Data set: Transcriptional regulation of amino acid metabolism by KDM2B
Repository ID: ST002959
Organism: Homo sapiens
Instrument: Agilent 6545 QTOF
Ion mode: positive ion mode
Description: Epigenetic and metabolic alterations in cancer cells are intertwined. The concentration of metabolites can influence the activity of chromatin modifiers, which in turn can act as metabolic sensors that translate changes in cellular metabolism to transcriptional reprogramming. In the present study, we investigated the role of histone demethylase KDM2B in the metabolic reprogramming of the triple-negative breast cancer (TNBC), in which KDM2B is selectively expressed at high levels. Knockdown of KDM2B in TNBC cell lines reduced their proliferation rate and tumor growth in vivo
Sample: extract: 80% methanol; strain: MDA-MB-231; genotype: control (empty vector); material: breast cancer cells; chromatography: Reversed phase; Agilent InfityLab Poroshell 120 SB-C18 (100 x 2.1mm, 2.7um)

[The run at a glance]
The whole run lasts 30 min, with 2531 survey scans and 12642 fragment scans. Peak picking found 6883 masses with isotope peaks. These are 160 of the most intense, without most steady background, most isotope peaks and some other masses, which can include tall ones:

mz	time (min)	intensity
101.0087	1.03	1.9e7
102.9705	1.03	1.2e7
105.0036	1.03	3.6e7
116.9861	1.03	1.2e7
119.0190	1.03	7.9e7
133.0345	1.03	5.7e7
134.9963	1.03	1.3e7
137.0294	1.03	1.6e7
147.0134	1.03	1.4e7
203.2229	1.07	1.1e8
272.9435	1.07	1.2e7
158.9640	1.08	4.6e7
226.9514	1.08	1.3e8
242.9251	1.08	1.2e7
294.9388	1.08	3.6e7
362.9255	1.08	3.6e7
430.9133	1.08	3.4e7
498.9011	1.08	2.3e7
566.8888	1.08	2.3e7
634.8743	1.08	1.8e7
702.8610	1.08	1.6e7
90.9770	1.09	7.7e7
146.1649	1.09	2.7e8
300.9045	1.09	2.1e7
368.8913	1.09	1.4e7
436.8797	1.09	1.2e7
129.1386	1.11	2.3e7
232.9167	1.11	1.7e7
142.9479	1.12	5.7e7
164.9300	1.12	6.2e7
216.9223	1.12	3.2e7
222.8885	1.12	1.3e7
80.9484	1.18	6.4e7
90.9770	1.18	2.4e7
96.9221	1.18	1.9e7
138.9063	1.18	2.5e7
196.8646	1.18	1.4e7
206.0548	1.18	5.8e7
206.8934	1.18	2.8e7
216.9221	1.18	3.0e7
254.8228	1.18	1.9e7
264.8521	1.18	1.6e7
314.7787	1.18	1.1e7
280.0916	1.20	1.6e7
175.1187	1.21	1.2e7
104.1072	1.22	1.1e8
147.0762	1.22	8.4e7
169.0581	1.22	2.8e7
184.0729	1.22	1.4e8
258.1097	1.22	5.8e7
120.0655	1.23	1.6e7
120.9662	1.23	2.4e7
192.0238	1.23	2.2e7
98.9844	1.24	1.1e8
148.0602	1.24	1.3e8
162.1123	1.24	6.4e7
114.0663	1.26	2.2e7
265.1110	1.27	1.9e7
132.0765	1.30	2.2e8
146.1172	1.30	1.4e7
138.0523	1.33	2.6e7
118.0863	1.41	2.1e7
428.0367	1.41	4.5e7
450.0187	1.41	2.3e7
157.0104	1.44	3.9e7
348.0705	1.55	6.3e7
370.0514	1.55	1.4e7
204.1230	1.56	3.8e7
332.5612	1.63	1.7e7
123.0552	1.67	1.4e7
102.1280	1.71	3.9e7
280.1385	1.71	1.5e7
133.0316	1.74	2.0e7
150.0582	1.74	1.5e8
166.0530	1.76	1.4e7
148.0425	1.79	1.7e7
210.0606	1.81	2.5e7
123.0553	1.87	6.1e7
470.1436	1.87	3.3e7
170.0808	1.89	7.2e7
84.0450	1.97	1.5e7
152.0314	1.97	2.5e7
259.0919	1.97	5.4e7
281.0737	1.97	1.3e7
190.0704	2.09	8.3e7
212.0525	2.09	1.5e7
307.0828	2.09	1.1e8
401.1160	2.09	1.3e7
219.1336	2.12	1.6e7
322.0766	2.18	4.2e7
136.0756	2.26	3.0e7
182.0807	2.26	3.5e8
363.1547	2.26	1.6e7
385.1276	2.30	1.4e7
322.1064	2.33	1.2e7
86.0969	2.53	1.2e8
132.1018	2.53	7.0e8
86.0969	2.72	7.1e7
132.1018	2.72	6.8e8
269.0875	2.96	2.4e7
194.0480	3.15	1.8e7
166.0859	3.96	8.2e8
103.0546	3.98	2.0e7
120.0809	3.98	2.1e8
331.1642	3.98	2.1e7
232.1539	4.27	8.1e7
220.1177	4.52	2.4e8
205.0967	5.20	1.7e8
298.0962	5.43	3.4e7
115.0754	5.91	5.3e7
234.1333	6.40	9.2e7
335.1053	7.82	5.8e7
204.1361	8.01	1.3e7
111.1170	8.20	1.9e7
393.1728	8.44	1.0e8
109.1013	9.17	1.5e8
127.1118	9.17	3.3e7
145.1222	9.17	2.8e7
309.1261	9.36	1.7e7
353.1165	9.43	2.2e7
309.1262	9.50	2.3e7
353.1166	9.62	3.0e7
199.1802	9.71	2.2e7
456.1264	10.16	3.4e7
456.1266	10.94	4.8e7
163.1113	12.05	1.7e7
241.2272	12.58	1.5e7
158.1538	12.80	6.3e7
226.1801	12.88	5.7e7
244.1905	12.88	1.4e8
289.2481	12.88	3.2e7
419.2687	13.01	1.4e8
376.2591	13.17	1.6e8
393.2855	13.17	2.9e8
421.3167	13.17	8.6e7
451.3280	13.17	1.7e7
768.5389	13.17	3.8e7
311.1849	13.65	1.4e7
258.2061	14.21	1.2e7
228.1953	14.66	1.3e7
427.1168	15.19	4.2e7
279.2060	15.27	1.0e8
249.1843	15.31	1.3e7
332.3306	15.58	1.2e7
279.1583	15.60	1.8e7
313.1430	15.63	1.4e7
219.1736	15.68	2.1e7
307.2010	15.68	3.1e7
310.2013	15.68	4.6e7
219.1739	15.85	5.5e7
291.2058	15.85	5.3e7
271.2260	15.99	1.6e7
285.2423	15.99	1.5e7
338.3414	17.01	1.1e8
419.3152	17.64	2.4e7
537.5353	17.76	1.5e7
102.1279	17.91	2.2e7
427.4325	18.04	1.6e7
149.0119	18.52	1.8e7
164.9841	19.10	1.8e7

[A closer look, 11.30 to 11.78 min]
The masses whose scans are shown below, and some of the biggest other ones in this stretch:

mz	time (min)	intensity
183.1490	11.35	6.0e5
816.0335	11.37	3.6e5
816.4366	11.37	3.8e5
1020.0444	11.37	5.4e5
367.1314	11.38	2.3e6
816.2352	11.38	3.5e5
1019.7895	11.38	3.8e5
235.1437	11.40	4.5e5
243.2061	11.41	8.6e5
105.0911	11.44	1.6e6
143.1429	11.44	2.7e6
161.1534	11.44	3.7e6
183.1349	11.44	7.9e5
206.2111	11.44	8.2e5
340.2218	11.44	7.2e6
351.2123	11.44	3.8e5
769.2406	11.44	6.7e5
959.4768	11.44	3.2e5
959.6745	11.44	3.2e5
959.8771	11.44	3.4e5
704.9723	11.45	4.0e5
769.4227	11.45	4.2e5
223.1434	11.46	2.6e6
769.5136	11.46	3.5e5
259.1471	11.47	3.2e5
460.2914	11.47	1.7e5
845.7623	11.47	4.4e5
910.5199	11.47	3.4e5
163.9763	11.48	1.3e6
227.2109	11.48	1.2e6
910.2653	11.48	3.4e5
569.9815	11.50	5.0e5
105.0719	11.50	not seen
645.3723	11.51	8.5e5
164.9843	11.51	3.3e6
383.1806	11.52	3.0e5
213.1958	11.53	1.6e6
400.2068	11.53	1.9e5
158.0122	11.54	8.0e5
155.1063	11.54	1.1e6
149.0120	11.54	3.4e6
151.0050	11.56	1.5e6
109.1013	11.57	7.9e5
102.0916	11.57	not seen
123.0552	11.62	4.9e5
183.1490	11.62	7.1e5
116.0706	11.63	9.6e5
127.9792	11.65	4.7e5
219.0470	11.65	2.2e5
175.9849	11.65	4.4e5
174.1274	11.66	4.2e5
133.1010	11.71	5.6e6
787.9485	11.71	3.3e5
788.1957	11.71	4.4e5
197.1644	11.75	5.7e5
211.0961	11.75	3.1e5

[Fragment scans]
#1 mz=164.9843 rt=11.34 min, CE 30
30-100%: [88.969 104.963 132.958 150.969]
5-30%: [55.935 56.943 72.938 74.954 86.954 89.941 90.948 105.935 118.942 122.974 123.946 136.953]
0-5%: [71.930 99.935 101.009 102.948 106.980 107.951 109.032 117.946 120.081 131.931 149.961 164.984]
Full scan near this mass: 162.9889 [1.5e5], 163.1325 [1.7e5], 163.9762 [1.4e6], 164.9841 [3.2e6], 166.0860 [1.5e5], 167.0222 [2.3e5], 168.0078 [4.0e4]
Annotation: Likely inorganic or metal-containing ion. Confidence 0.80.

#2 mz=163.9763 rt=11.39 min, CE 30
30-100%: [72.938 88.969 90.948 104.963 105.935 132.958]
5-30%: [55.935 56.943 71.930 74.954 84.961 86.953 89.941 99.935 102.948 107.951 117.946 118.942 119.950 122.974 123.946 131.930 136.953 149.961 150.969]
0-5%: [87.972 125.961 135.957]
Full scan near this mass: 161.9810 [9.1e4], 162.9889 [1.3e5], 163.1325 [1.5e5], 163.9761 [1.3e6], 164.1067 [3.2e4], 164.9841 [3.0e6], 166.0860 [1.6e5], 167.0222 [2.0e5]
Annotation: Likely inorganic or metal-containing ion. Confidence 0.80.

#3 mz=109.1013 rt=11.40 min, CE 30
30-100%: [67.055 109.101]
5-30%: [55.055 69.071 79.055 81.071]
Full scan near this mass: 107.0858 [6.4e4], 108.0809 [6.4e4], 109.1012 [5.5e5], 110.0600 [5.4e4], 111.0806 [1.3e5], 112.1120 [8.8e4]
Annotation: Composition C8H13+; not identified further. Confidence 1.00.
Assigned peaks:
55.055: C4H7+
67.055: C5H7+
69.071: C5H9+
79.055: C6H7+
81.071: C6H9+
109.101: precursor

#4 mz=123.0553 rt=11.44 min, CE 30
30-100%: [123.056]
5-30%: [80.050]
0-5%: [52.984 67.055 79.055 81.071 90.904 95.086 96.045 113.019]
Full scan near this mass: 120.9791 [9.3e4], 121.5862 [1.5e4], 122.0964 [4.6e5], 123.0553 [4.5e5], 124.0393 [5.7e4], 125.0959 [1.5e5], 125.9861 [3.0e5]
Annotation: Likely Nicotinamide, NC(=O)c1cccnc1 (C6H6N2O, [M+H]+).

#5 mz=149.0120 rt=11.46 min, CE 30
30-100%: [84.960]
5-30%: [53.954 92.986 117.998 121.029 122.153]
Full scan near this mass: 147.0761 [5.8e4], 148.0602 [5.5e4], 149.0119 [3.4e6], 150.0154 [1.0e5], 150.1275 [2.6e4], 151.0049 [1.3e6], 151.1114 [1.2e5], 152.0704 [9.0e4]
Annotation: Likely inorganic or metal-containing ion. Confidence 0.65.

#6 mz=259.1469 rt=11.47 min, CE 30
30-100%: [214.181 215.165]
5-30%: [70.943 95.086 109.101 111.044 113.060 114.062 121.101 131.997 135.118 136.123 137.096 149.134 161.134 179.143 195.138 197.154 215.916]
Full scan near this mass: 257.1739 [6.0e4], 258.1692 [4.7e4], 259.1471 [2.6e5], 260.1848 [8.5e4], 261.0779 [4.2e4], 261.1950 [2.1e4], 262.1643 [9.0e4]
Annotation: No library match. No formula scored well. Low-mass fragments fit 161.134 C12H17+, 137.096 C9H13O+, 135.118 C10H15+, 121.101 C9H13+, 113.060 C6H9O2+, 111.044 C6H7O2+, 109.101 C8H13+, 95.086 C7H11+.

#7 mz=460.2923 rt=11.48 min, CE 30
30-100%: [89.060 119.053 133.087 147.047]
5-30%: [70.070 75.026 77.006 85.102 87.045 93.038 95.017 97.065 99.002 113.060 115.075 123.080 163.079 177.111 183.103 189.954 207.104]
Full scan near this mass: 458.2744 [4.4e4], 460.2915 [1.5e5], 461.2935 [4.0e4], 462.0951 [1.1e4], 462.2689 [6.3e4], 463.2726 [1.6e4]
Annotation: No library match. No formula scored well. Low-mass fragments fit 133.087 C6H13O3+, 113.060 C6H9O2+, 97.065 C6H9O+, 89.060 C4H9O2+, 85.102 C6H13+. Commonly read as 133.087 (polyethylene glycol unit), 89.060 (polyethylene glycol unit), though other structures fit.

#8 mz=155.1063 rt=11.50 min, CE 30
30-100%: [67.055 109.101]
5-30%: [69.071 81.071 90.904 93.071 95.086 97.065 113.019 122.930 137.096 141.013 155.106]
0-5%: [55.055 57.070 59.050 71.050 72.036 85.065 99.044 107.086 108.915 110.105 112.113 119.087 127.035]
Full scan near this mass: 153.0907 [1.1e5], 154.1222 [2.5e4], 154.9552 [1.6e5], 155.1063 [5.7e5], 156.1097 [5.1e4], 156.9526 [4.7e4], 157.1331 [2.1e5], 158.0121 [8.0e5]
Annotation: C9H15O2+; most likely C9H14O2 as [M+H]+. No structure assigned. Confidence 0.86.
Assigned peaks:
67.055: C5H7+
69.071: C5H9+
81.071: C6H9+
93.071: C7H9+
95.086: C7H11+
97.065: C6H9O+
99.044: C5H7O2+
109.101: C8H13+
137.096: C9H13O+
155.106: precursor

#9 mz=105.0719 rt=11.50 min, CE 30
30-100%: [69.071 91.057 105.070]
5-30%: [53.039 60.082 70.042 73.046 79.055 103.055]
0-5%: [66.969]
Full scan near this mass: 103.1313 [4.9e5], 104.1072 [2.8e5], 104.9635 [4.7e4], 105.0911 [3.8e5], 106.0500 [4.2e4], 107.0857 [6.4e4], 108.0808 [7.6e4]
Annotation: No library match. No formula scored well. Precursor loses CH4O to 73.046. Low-mass fragments fit 103.055 C8H7+, 79.055 C6H7+.

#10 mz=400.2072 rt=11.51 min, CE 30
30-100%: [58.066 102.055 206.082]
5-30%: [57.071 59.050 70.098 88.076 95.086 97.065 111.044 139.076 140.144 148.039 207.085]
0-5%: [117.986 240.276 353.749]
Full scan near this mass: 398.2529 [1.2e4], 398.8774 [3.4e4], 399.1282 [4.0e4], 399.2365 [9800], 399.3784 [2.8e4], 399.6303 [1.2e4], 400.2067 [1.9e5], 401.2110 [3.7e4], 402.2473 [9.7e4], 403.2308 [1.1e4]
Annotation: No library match. No formula scored well. Low-mass fragments fit 148.039 C8H6NO2+, 140.144 C9H18N+, 111.044 C6H7O2+, 102.055 C4H8NO2+, 97.065 C6H9O+, 95.086 C7H11+, 88.076 C4H10NO+.

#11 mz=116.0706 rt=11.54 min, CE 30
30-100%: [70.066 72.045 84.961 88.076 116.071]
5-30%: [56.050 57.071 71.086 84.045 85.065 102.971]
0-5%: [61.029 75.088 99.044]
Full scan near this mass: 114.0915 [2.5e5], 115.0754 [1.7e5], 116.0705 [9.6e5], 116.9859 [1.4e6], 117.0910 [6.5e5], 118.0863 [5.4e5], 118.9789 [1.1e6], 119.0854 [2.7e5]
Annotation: C5H10NO2+; most likely C5H9NO2 as [M+H]+. No structure assigned. Confidence 0.91.
Assigned peaks:
56.050: C3H6N+
57.071: C4H9+
61.029: C2H5O2+
70.066: C4H8N+
72.045: C3H6NO+
84.045: C4H6NO+
88.076: C4H10NO+
116.071: precursor

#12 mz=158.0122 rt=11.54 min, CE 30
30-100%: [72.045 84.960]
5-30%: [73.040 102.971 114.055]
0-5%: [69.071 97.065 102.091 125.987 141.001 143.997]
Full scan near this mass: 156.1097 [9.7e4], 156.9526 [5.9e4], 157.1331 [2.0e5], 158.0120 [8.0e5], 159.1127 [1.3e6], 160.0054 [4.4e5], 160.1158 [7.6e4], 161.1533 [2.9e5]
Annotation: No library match. No formula scored well.

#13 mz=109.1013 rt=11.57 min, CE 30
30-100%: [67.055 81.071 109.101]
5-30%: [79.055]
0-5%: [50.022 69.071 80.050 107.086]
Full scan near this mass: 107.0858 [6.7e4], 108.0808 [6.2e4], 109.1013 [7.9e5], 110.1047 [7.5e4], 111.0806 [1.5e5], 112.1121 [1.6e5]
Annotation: Composition C8H13+; not identified further. Confidence 1.00.
Assigned peaks:
67.055: C5H7+
69.071: C5H9+
79.055: C6H7+
81.071: C6H9+
109.101: precursor

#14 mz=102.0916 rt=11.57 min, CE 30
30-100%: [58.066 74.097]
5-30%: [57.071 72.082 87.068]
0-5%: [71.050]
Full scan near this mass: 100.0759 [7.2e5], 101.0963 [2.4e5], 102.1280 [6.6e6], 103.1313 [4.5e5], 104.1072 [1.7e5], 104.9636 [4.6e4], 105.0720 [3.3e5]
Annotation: Composition C5H12NO+; not identified further. Confidence 0.94.
Assigned peaks:
57.071: C4H9+
58.066: C3H8N+
72.082: C4H10N+
74.097: C4H12N+

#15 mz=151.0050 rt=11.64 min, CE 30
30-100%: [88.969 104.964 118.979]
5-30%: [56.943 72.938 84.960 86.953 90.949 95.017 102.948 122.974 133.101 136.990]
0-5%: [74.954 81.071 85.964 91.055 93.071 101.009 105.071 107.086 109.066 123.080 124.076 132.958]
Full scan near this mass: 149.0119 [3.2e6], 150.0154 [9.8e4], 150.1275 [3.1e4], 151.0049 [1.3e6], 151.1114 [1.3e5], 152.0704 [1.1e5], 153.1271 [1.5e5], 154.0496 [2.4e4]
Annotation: Likely inorganic or metal-containing ion. Confidence 0.80.

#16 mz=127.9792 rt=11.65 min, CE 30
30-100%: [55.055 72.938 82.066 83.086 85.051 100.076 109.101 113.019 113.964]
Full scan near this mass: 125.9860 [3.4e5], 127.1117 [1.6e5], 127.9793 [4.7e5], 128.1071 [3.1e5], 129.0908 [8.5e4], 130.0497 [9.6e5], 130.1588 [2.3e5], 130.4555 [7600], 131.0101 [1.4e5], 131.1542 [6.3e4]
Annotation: Likely iron adduct ion: FeC3H6NO+. A better scan would help confirm this. Confidence 0.92.

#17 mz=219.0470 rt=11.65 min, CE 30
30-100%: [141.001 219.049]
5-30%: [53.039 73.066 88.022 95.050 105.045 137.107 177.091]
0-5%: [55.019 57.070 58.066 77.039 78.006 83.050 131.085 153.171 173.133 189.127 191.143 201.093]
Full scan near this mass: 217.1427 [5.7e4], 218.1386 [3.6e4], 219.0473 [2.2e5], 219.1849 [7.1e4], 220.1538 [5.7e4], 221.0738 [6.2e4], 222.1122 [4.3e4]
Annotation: Likely Diphenylsulfone, O=S(=O)(c1ccccc1)c1ccccc1 (C12H10O2S, [M+H]+). Confidence 0.89. Likely class: Benzene and substituted derivatives.
Chance of each structure for C12H10O2S [M+H]+:
Diphenylsulfone, O=S(=O)(c1ccccc1)c1ccccc1 89%
other 11%
Assigned peaks:
53.039: C4H5+
55.019: C3H3O+
83.050: C5H7O+
95.050: C6H7O+
141.001: C6H5O2S+ (piece *S(=O)(=O)c1ccccc1)
219.049: precursor

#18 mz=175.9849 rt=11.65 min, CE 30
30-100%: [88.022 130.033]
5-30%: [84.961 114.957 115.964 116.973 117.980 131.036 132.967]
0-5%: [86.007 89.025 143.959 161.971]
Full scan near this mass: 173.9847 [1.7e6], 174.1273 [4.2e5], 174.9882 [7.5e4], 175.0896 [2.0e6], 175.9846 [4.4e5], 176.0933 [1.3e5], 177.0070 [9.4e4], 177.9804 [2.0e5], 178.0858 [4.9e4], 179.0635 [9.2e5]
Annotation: Likely inorganic or metal-containing ion. A better scan would help confirm this. Confidence 0.78.

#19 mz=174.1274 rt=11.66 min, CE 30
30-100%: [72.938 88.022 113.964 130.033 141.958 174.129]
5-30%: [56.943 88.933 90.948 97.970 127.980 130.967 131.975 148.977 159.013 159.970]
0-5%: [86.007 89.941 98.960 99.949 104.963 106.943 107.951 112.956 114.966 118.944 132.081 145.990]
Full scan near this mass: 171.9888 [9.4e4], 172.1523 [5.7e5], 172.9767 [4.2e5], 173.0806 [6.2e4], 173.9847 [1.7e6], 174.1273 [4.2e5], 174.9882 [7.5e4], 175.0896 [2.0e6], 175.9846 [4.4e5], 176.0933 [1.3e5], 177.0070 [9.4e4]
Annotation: Composition C12H16N+; not identified further. Another ion of the same compound would help confirm this. Some main peaks are unassigned, so the spectrum may be mixed. The spectrum may be mixed.

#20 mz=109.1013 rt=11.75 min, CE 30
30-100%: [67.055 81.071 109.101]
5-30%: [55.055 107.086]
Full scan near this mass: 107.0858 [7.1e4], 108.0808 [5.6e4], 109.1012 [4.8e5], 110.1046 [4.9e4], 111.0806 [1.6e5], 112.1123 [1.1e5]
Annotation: Composition C8H13+; not identified further. Confidence 0.99.
Assigned peaks:
55.055: C4H7+
67.055: C5H7+
81.071: C6H9+
109.101: precursor

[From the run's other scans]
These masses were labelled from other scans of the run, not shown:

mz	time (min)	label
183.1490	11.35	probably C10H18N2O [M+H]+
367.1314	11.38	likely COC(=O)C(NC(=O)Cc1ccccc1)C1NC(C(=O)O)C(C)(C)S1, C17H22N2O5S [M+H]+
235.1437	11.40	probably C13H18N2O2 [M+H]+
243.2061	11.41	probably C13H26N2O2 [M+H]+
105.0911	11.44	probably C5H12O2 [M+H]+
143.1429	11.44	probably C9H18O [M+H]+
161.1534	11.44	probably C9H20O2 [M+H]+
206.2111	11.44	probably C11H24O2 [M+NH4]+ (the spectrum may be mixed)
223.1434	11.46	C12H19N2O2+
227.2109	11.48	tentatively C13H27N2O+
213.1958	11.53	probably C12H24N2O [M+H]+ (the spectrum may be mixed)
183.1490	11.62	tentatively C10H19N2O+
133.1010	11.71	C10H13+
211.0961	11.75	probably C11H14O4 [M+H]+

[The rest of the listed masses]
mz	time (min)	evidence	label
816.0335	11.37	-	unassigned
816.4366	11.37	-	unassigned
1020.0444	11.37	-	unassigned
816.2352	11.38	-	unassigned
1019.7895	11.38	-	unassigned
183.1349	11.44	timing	probably [M+Na]+ of the molecule that gives 161.1534 (C9H20O2)
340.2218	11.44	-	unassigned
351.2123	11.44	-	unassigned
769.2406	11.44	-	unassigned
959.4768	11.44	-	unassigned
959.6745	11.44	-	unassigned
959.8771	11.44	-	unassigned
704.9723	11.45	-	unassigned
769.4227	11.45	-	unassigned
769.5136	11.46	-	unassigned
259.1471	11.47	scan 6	unassigned
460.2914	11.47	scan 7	unassigned
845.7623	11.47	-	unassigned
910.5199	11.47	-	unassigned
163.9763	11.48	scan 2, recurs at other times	probably an inorganic or metal-containing ion (perhaps background, or a peak's tail)
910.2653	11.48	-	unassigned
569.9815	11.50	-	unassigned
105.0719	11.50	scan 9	unassigned
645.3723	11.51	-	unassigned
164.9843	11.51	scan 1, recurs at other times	probably an inorganic or metal-containing ion (perhaps background, or a peak's tail)
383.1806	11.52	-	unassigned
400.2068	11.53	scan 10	unassigned
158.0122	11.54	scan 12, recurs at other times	unassigned (perhaps background, or a peak's tail)
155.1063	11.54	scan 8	probably C9H14O2 [M+H]+
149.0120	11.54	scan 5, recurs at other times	probably an inorganic or metal-containing ion (perhaps background, or a peak's tail)
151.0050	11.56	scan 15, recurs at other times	probably an inorganic or metal-containing ion (perhaps background, or a peak's tail)
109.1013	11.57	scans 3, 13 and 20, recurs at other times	C8H13+ (perhaps background, or a peak's tail)
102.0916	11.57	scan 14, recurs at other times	C5H12NO+ (not in the survey scan, so doubtful) (perhaps background, or a peak's tail)
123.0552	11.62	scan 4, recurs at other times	likely Nicotinamide, C6H6N2O [M+H]+ (perhaps background, or a peak's tail)
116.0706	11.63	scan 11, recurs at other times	probably C5H9NO2 [M+H]+ (perhaps background, or a peak's tail)
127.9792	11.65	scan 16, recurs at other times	probably an iron adduct ion (perhaps background, or a peak's tail)
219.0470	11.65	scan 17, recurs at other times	likely Diphenylsulfone, C12H10O2S [M+H]+, usually a lab contaminant (perhaps background, or a peak's tail)
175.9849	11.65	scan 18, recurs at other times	probably an inorganic or metal-containing ion (perhaps background, or a peak's tail)
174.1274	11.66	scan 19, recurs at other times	probably C12H16N+ (the spectrum may be mixed) (perhaps background, or a peak's tail)
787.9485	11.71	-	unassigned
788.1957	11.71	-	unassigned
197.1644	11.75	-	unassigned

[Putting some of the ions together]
- At 11.44 min, 2 masses probably come from one molecule, C9H20O2: 161.1534 [M+H]+ and 183.1349 [M+Na]+.